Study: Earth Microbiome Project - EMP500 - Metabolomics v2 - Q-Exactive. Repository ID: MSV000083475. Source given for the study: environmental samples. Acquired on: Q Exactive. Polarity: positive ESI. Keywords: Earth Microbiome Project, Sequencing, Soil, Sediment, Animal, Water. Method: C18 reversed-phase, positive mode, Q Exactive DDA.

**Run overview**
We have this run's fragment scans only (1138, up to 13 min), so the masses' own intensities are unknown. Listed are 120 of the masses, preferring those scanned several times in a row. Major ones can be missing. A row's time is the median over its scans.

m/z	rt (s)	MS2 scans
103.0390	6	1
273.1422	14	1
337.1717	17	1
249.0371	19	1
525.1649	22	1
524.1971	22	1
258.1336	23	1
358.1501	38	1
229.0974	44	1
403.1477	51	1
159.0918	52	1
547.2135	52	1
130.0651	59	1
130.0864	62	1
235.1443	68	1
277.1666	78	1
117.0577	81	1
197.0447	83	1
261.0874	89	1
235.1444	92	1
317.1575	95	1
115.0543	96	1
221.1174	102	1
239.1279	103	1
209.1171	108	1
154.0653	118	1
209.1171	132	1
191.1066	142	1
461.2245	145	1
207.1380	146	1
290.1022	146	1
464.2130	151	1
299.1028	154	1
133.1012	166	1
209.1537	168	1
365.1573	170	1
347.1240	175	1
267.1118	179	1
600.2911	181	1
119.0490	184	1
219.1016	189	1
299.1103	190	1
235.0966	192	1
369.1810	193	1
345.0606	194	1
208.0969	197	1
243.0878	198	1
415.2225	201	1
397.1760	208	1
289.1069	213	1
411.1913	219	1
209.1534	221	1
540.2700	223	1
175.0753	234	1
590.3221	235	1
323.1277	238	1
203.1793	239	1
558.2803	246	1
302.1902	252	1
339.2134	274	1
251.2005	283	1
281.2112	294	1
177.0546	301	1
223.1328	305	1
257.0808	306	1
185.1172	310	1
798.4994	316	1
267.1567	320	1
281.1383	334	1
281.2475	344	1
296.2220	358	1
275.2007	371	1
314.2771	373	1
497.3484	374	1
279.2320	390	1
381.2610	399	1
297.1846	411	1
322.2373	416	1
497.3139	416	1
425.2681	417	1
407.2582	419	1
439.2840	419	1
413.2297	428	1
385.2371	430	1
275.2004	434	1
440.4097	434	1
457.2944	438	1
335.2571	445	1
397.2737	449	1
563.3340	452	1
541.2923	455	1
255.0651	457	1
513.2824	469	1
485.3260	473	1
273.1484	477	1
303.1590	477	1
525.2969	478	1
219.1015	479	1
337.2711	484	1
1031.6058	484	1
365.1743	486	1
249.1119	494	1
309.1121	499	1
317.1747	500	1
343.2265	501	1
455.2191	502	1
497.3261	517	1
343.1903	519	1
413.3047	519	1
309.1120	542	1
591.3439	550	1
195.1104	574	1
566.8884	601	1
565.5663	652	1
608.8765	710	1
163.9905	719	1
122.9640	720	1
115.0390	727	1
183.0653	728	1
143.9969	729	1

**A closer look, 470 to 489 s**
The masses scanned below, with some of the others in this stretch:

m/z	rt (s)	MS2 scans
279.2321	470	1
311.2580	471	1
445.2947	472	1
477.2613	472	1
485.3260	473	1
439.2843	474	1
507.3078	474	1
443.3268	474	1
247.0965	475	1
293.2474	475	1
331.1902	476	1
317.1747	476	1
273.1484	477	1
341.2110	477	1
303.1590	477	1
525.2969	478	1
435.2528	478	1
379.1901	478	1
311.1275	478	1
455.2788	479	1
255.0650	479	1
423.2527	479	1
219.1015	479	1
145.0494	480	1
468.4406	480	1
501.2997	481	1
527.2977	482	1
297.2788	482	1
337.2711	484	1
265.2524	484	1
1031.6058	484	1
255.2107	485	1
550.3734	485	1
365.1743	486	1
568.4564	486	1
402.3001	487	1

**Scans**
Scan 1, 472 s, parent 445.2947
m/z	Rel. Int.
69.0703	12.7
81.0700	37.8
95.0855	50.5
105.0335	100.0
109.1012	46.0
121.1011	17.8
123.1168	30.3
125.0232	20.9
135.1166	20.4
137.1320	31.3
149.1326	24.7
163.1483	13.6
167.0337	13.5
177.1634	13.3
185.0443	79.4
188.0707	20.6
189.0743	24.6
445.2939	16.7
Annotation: Likely formula C27H40O5 ([M+H]+, ion C27H41O5+).
Assigned peaks: 69.0703: C5H9+ | 81.0700: C6H9+ | 95.0855: C7H11+ | 105.0335: C7H5O+ | 109.1012: C8H13+ | 121.1011: C9H13+ | 123.1168: C9H15+ | 125.0232: C6H5O3+ | 135.1166: C10H15+ | 137.1320: C10H17+ | 149.1326: C11H17+ | 163.1483: C12H19+ | 167.0337: C8H7O4+ | 177.1634: C13H21+ | 185.0443: C8H9O5+ | 445.2939: C27H41O5+ precursor

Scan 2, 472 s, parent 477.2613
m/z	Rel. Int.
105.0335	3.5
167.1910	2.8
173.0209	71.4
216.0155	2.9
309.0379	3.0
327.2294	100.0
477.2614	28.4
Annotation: Tentative composition C28H38NaO5+.
Assigned peaks: 173.0209: C8H6NaO3+ | 327.2294: C20H32NaO2+ | 477.2614: C28H38NaO5+ precursor

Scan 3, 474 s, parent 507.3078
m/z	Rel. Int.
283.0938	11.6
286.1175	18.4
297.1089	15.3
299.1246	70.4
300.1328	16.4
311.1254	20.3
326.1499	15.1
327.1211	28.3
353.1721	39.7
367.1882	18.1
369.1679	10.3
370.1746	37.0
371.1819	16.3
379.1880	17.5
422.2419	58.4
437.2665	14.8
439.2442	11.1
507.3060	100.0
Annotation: Tentative composition C30H44NaO5+.
Assigned peaks: 283.0938: C15H16NaO4+ | 286.1175: C15H19NaO4+• | 297.1089: C16H18NaO4+ | 299.1246: C16H20NaO4+ | 300.1328: C16H21NaO4+• | 311.1254: C17H20NaO4+ | 327.1211: C17H20NaO5+ | 353.1721: C20H26NaO4+ | 367.1882: C21H28NaO4+ | 369.1679: C20H26NaO5+ | 370.1746: C20H27NaO5+• | 371.1819: C20H28NaO5+ | 379.1880: C22H28NaO4+ | 422.2419: C25H35NaO4+• | 437.2665: C26H38NaO4+ (C4H6O lost) | 439.2442: C25H36NaO5+ (C5H8 lost) | 507.3060: C30H44NaO5+ precursor
Ranked candidates for C30H44O5 [M+Na]+: garcinielliptone M, CC(C)=CCC1CC2(C(=O)C(C)C)C(=O)C(CC=C(C)C)(C(=O)C3=C2OC(C(C)(C)O)C3)C1(C)C (0.09) | CC(C)=CCC1CC2(CC=C(C)C)C(=O)C3=C(OC(C(C)(C)O)C3)C(C(=O)C(C)C)(C2=O)C1(C)C (0.07) | CC(C)=CCC1CC2(CC=C(C)C)C(=O)C(C(=O)C(C)C)(C(=O)C3=C2OC(C(C)(C)O)C3)C1(C)C (0.04) | none of these (0.80)

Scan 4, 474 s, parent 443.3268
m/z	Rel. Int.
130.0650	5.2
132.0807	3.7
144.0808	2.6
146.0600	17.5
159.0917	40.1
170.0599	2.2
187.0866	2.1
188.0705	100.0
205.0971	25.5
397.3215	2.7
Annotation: Level 2: C16:0 N-Acyl Tryptophan | C27H42N2O3 | [M+H]+ | CCCCCCCCCCCCCCCC(=O)NC(Cc1c[nH]c2ccccc12)C(=O)O Branching and double-bond position are not determined by this spectrum.
Assigned peaks: 130.0650: C9H8N+ | 132.0807: C9H10N+ | 144.0808: C10H10N+ | 146.0600: C9H8NO+ | 159.0917: C10H11N2+ | 170.0599: C11H8NO+ | 187.0866: C11H11N2O+ | 188.0705: C11H10NO2+ | 205.0971: C11H13N2O2+ | 397.3215: C26H41N2O+ (CH2O2 lost)

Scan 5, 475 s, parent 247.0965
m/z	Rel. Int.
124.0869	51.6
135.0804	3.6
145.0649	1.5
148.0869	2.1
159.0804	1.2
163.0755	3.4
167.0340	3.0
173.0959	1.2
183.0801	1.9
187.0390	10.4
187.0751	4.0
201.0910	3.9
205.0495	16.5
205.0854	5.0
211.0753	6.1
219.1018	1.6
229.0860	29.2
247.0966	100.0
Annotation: Likely formula C14H14O4 ([M+H]+, ion C14H15O4+).
Assigned peaks: 135.0804: C9H11O+ | 163.0755: C10H11O2+ (C4H4O2 lost) | 167.0340: C8H7O4+ (C6H8 lost) | 187.0390: C11H7O3+ (C3H8O lost) | 187.0751: C12H11O2+ (C2H4O2 lost) | 201.0910: C13H13O2+ (CH2O2 lost) | 205.0495: C11H9O4+ (C3H6 lost) | 205.0854: C12H13O3+ (C2H2O lost) | 211.0753: C14H11O2+ (2 H2O lost) | 229.0860: C14H13O3+ (H2O lost) | 247.0966: C14H15O4+ precursor

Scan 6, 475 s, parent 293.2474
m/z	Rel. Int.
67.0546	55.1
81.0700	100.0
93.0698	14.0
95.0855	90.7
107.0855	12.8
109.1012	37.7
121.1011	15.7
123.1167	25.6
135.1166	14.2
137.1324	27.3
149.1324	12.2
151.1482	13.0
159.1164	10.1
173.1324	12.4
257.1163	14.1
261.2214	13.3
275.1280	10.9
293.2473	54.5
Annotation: Tentatively the lipid FA 18:3 methyl ester (C19H32O2, [M+H]+).
Assigned peaks: 67.0546: C5H7+ | 81.0700: C6H9+ | 93.0698: C7H9+ | 95.0855: C7H11+ | 107.0855: C8H11+ | 109.1012: C8H13+ | 121.1011: C9H13+ | 123.1167: C9H15+ | 135.1166: C10H15+ | 137.1324: C10H17+ | 149.1324: C11H17+ | 151.1482: C11H19+ | 159.1164: C12H15+ | 261.2214: C18H29O+ (CH4O lost) | 293.2473: C19H33O2+ precursor

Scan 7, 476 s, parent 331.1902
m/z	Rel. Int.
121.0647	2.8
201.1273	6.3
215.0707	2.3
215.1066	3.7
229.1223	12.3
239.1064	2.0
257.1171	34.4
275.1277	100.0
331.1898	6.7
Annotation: Composition C20H27O4+; not identified further.
Assigned peaks: 201.1273: C14H17O+ | 229.1223: C15H17O2+ | 257.1171: C16H17O3+ (C4H10O lost) | 275.1277: C16H19O4+ (C4H8 lost) | 331.1898: C20H27O4+ precursor

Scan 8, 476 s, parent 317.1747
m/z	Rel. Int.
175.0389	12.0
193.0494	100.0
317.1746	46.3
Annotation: Composition C19H25O4+; not identified further.
Assigned peaks: 175.0389: C10H7O3+ | 193.0494: C10H9O4+ | 317.1746: C19H25O4+ precursor

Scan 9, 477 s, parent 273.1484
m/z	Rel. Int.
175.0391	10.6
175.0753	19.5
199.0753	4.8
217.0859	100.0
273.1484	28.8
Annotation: Composition C17H21O3+; not identified further.
Assigned peaks: 175.0391: C10H7O3+ (C7H14 lost) | 175.0753: C11H11O2+ (C6H10O lost) | 199.0753: C13H11O2+ (C4H10O lost) | 217.0859: C13H13O3+ (C4H8 lost) | 273.1484: C17H21O3+ precursor
Ranked candidates for C17H20O3 [M+H]+: CCCc1cc(=O)oc2cc3c(cc12)CCC(C)(C)O3 (0.10) | CC(C)=CCc1cc(C(=O)O)cc2c1OC(C)(C)C=C2 (0.04) | none of these (0.86)

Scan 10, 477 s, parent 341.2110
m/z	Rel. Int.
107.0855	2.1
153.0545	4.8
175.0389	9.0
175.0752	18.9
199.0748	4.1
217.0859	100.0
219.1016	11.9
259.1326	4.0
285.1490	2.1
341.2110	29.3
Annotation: Composition C22H29O3+; not identified further.
Assigned peaks: 153.0545: C8H9O3+ | 175.0389: C10H7O3+ | 175.0752: C11H11O2+ | 199.0748: C13H11O2+ | 217.0859: C13H13O3+ | 219.1016: C13H15O3+ | 341.2110: C22H29O3+ precursor

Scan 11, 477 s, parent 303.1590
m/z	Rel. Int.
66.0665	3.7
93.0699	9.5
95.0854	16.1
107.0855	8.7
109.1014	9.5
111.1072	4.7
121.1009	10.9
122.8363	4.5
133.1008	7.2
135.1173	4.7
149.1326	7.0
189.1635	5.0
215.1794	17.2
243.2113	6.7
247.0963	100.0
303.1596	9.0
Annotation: Composition C18H23O4+; not identified further.
Assigned peaks: 93.0699: C7H9+ | 95.0854: C7H11+ | 107.0855: C8H11+ | 109.1014: C8H13+ | 121.1009: C9H13+ | 133.1008: C10H13+ | 135.1173: C10H15+ | 149.1326: C11H17+ | 189.1635: C14H21+ | 215.1794: C16H23+ (C2O4 lost) | 247.0963: C14H15O4+ (C4H8 lost) | 303.1596: C18H23O4+ precursor

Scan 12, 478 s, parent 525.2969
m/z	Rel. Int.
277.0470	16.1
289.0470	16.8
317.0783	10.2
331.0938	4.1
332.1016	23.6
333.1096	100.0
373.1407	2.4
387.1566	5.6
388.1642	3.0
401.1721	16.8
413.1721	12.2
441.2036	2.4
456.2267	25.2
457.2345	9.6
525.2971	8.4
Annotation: Likely formula C33H42O4 ([M+Na]+, ion C33H42NaO4+).
Assigned peaks: 277.0470: C15H10NaO4+ | 289.0470: C16H10NaO4+ | 317.0783: C18H14NaO4+ | 331.0938: C19H16NaO4+ | 332.1016: C19H17NaO4+• | 333.1096: C19H18NaO4+ | 387.1566: C23H24NaO4+ | 401.1721: C24H26NaO4+ | 413.1721: C25H26NaO4+ | 456.2267: C28H33NaO4+• | 457.2345: C28H34NaO4+ (C5H8 lost) | 525.2971: C33H42NaO4+ precursor

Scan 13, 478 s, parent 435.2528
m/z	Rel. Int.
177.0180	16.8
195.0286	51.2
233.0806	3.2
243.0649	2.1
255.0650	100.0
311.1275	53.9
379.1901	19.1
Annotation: Likely formula C28H34O4 ([M+H]+, ion C28H35O4+).
Assigned peaks: 177.0180: C9H5O4+ | 255.0650: C15H11O4+ | 311.1275: C19H19O4+ | 379.1901: C24H27O4+ (C4H8 lost)

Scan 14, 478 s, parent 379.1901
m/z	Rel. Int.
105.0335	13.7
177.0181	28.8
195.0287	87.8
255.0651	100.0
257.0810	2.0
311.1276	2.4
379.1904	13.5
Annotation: Tentative composition C24H27O4+.
Assigned peaks: 105.0335: C7H5O+ | 177.0181: C9H5O4+ | 255.0651: C15H11O4+ | 379.1904: C24H27O4+ precursor

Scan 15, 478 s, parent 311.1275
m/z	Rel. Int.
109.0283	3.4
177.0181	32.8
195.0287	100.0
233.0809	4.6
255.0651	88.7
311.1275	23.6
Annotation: Tentative composition C19H19O4+. Possibly formed in the source.
Assigned peaks: 177.0181: C9H5O4+ | 233.0809: C13H13O4+ (C6H6 lost) | 255.0651: C15H11O4+ (C4H8 lost) | 311.1275: C19H19O4+ precursor

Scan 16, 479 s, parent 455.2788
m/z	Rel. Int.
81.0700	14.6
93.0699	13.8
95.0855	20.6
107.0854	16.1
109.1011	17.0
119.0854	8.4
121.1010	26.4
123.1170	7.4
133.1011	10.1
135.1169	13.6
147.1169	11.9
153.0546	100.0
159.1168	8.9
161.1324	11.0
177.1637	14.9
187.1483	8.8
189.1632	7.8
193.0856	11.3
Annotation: Composition C28H39O5+; not identified further.
Assigned peaks: 81.0700: C6H9+ | 93.0699: C7H9+ | 95.0855: C7H11+ | 107.0854: C8H11+ | 109.1011: C8H13+ | 119.0854: C9H11+ | 121.1010: C9H13+ | 123.1170: C9H15+ | 133.1011: C10H13+ | 135.1169: C10H15+ | 147.1169: C11H15+ | 153.0546: C8H9O3+ | 159.1168: C12H15+ | 161.1324: C12H17+ | 177.1637: C13H21+ | 187.1483: C14H19+ | 189.1632: C14H21+ | 193.0856: C11H13O3+

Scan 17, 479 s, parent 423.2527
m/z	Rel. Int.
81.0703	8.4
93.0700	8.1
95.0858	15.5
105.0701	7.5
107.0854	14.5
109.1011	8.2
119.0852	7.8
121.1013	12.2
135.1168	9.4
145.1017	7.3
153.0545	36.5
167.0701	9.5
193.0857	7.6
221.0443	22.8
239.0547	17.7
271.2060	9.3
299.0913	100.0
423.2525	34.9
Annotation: By mass alone: 153.0545 C8H9O3+, 135.1168 C10H15+, 121.1013 C9H13+, 119.0852 C9H11+, 109.1011 C8H13+, 107.0854 C8H11+, 105.0701 C8H9+, 95.0858 C7H11+, 93.0700 C7H9+, 81.0703 C6H9+.

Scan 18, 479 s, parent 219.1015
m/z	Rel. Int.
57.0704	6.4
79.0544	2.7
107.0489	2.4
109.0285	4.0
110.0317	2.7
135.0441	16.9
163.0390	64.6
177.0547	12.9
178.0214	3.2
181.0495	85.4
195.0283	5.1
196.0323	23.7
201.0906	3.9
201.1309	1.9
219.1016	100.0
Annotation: Composition C13H15O3+; not identified further.

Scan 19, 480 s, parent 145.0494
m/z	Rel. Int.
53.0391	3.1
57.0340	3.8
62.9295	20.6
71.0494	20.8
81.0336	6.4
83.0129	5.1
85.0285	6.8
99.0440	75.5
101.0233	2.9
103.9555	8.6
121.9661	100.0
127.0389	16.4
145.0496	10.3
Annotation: Composition C6H9O4+; not identified further.

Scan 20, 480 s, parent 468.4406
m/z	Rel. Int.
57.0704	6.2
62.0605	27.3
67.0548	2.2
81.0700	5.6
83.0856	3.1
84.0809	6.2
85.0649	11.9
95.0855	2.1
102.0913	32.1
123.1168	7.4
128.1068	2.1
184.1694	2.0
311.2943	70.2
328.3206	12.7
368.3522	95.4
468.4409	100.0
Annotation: [M+H]+ of C29H57NO3; probably CCCCCCCCCCCCCCCCCC(=O)OCCN1C(C)(C)CC(O)CC1(C)C or a near isomer. Class: Fatty Acyls.
Assigned peaks: 57.0704: C4H9+ | 62.0605: C2H8NO+ | 81.0700: C6H9+ | 84.0809: C5H10N+ | 85.0649: C5H9O+ | 102.0913: C5H12NO+ | 123.1168: C9H15+ | 311.2943: C20H39O2+ | 328.3206: C20H42NO2+ | 368.3522: C23H46NO2+ | 468.4409: C29H58NO3+ precursor

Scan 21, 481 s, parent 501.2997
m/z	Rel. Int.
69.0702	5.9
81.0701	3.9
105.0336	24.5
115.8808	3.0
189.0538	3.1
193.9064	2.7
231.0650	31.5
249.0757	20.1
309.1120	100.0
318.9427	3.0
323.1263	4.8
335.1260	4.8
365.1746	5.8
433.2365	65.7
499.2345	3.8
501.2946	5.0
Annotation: Composition C33H41O4+; not identified further.
Assigned peaks: 69.0702: C5H9+ | 105.0336: C7H5O+ | 231.0650: C13H11O4+ | 309.1120: C19H17O4+ | 365.1746: C23H25O4+ | 433.2365: C28H33O4+ (C5H8 lost) | 501.2946: C33H41O4+ precursor

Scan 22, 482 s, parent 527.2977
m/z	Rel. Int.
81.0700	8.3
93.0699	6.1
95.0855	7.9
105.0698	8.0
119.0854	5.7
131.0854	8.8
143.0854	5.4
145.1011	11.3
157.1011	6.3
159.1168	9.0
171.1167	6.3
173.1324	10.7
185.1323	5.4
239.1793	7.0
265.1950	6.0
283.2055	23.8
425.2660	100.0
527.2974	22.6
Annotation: Likely formula C29H44O7 ([M+Na]+, ion C29H44NaO7+). A better scan would help confirm this.
Assigned peaks: 81.0700: C6H9+ | 93.0699: C7H9+ | 95.0855: C7H11+ | 105.0698: C8H9+ | 119.0854: C9H11+ | 131.0854: C10H11+ | 143.0854: C11H11+ | 145.1011: C11H13+ | 157.1011: C12H13+ | 159.1168: C12H15+ | 171.1167: C13H15+ | 173.1324: C13H17+ | 185.1323: C14H17+ | 239.1793: C18H23+ | 265.1950: C20H25+ | 283.2055: C20H27O+ | 425.2660: C25H38NaO4+ | 527.2974: C29H44NaO7+ precursor

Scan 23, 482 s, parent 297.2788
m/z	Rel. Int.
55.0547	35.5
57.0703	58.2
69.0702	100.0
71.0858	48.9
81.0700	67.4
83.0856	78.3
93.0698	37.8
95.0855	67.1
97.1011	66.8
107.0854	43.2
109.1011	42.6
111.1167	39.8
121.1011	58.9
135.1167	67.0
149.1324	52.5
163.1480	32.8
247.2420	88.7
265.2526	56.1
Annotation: Tentatively the lipid FA 18:1 methyl ester (C19H36O2, [M+H]+).
Assigned peaks: 55.0547: C4H7+ | 57.0703: C4H9+ | 69.0702: C5H9+ | 71.0858: C5H11+ | 81.0700: C6H9+ | 83.0856: C6H11+ | 93.0698: C7H9+ | 95.0855: C7H11+ | 97.1011: C7H13+ | 107.0854: C8H11+ | 109.1011: C8H13+ | 111.1167: C8H15+ | 121.1011: C9H13+ | 135.1167: C10H15+ | 149.1324: C11H17+ | 163.1480: C12H19+ | 247.2420: C18H31+ | 265.2526: C18H33O+ (CH4O lost)

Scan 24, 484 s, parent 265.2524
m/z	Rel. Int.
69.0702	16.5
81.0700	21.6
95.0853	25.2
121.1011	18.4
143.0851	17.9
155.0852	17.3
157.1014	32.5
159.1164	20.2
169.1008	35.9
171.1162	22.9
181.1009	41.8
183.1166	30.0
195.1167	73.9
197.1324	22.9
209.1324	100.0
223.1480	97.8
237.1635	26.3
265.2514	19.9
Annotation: Composition C18H33O+; not identified further. This ion alone may not settle the call.

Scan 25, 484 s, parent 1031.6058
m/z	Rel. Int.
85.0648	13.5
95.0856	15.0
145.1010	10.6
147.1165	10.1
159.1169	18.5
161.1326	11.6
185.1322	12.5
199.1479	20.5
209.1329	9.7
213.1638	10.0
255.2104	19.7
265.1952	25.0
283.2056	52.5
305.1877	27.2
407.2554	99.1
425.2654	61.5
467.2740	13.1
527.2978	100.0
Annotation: Elutes with scan 22, and together they fit one molecule, C29H44O7, as [M+Na]+ there and [2M+Na]+ here. From this scan alone: By mass alone: 161.1326 C12H17+, 159.1169 C12H15+, 147.1165 C11H15+, 145.1010 C11H13+, 95.0856 C7H11+, 85.0648 C5H9O+.

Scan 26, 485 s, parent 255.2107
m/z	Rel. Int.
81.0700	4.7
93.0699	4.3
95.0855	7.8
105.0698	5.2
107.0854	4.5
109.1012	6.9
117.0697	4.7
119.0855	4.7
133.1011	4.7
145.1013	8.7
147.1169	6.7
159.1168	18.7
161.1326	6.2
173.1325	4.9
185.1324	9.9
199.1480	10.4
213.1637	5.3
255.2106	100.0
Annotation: Composition C19H27+; not identified further.
Assigned peaks: 81.0700: C6H9+ | 93.0699: C7H9+ | 95.0855: C7H11+ | 105.0698: C8H9+ | 107.0854: C8H11+ | 109.1012: C8H13+ | 117.0697: C9H9+ | 119.0855: C9H11+ | 133.1011: C10H13+ | 145.1013: C11H13+ | 147.1169: C11H15+ | 159.1168: C12H15+ (C7H12 lost) | 161.1326: C12H17+ (C7H10 lost) | 173.1325: C13H17+ (C6H10 lost) | 185.1324: C14H17+ (C5H10 lost) | 199.1480: C15H19+ (C4H8 lost) | 213.1637: C16H21+ (C3H6 lost) | 255.2106: C19H27+ precursor

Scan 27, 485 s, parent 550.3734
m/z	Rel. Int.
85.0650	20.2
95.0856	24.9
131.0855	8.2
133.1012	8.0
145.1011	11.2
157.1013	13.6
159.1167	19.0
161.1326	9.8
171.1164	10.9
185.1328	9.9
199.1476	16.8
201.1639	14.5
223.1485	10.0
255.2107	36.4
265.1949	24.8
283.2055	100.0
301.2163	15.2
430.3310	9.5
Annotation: Tentative composition C31H52NO7+.
Assigned peaks: 85.0650: C5H9O+ | 95.0856: C7H11+ | 131.0855: C10H11+ | 133.1012: C10H13+ | 145.1011: C11H13+ | 157.1013: C12H13+ | 159.1167: C12H15+ | 161.1326: C12H17+ | 171.1164: C13H15+ | 185.1328: C14H17+ | 199.1476: C15H19+ | 201.1639: C15H21+ | 223.1485: C17H19+ | 255.2107: C19H27+ | 265.1949: C20H25+ | 283.2055: C20H27O+ | 301.2163: C20H29O2+ | 430.3310: C27H44NO3+

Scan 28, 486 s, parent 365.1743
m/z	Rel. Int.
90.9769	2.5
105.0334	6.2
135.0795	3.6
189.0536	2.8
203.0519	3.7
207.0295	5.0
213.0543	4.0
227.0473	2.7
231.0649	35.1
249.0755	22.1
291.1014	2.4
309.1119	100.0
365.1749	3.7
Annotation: Likely formula C23H24O4 ([M+H]+, ion C23H25O4+).
Assigned peaks: 105.0334: C7H5O+ | 231.0649: C13H11O4+ | 309.1119: C19H17O4+ (C4H8 lost) | 365.1749: C23H25O4+ precursor
Ranked candidates for C23H24O4 [M+H]+: CC(C)=CCc1c(O)c(C(=O)c2ccccc2)c(O)c2c1OC(C)(C)C=C2 (0.05) | CC(C)=CCc1c(O)c2c(c(C(=O)c3ccccc3)c1O)OC(C)(C)C=C2 (0.05) | none of these (0.90)

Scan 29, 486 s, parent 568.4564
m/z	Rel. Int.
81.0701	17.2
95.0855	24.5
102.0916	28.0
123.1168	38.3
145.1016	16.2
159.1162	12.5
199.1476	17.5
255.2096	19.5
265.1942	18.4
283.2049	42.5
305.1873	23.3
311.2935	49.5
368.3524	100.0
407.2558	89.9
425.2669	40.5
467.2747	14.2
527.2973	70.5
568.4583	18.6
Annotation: Likely formula C33H61NO6 ([M+H]+, ion C33H62NO6+). A better scan would help confirm this.
Assigned peaks: 81.0701: C6H9+ | 95.0855: C7H11+ | 102.0916: C5H12NO+ | 123.1168: C9H15+ | 145.1016: C11H13+ | 159.1162: C12H15+ | 199.1476: C15H19+ | 265.1942: C20H25+ | 283.2049: C20H27O+ | 311.2935: C20H39O2+ | 368.3524: C23H46NO2+ | 568.4583: C33H62NO6+ precursor
Ranked candidates for C33H61NO6 [M+H]+: CCCCCCCCCCCCCCCCCC(=O)OCCN1C(C)(C)CC(OC(=O)CCC(=O)O)CC1(C)C (in silico) (0.20) | none of these (0.80)

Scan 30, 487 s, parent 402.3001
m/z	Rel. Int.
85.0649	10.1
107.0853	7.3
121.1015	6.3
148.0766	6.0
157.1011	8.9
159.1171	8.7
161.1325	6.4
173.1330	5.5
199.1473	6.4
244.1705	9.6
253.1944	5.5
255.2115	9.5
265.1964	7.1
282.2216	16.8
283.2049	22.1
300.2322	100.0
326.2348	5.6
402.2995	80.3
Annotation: Likely formula C25H39NO3 ([M+H]+, ion C25H40NO3+).
Assigned peaks: 85.0649: C5H9O+ | 107.0853: C8H11+ | 121.1015: C9H13+ | 148.0766: C9H10NO+ | 157.1011: C12H13+ | 159.1171: C12H15+ | 161.1325: C12H17+ | 173.1330: C13H17+ | 199.1473: C15H19+ | 244.1705: C16H22NO+ | 253.1944: C19H25+ | 255.2115: C19H27+ | 282.2216: C20H28N+ | 283.2049: C20H27O+ | 300.2322: C20H30NO+ | 402.2995: C25H40NO3+ precursor
Ranked candidates for C25H39NO3 [M+H]+: CC(OC(=O)C(C)(C)C)C1CCC2C3CCC4NC(=O)C=CC4(C)C3CCC12C (0.09) | C=C1CC23CCC4C(C)(C(N)=O)CCCC4(C)C2CC1C(OC(=O)CC(C)C)C3 (in silico) (0.03) | none of these (0.88)

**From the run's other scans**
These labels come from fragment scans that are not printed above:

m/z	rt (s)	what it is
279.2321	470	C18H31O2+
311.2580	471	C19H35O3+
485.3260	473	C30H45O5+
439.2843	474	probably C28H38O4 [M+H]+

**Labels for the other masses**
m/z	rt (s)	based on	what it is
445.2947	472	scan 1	probably C27H40O5 [M+H]+
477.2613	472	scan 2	tentatively C28H38NaO5+
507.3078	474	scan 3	tentatively C30H44NaO5+
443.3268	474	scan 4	putatively C16:0 N-Acyl Tryptophan or an isomer, C27H42N2O3 [M+H]+
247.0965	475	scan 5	probably C14H14O4 [M+H]+
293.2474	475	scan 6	tentatively FA 18:3 methyl ester, C19H32O2 [M+H]+
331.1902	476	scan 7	C20H27O4+
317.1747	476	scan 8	C19H25O4+
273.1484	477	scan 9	C17H21O3+
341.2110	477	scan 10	C22H29O3+
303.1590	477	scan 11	C18H23O4+
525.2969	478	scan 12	probably C33H42O4 [M+Na]+
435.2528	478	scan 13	probably C28H34O4 [M+H]+
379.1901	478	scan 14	tentatively C24H27O4+
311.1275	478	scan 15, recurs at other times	tentatively C19H19O4+ (perhaps background, or a peak's tail)
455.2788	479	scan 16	C28H39O5+
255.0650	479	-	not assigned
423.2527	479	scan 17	not assigned
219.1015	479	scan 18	probably C13H15O3+
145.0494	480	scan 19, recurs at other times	probably C6H9O4+ (perhaps background, or a peak's tail)
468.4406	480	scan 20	likely CCCCCCCCCCCCCCCCCC(=O)OCCN1C(C)(C)CC(O)CC1(C)C or an isomer, C29H57NO3 [M+H]+, usually a lab contaminant
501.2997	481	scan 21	C33H41O4+
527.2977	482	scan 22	probably C29H44O7 [M+Na]+
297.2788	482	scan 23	tentatively FA 18:1 methyl ester, C19H36O2 [M+H]+
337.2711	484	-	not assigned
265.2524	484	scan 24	probably C18H33O+
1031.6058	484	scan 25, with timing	probably [2M+Na]+ of the molecule that gives 527.2977 (C29H44O7)
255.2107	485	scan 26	C19H27+
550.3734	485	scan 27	tentatively C31H52NO7+
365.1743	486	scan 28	probably C23H24O4 [M+H]+
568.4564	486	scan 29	probably C33H61NO6 [M+H]+
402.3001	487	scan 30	probably C25H39NO3 [M+H]+

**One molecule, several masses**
- At 482 s, 2 masses probably come from one molecule, C29H44O7: 527.2977 [M+Na]+ and 1031.6058 [2M+Na]+.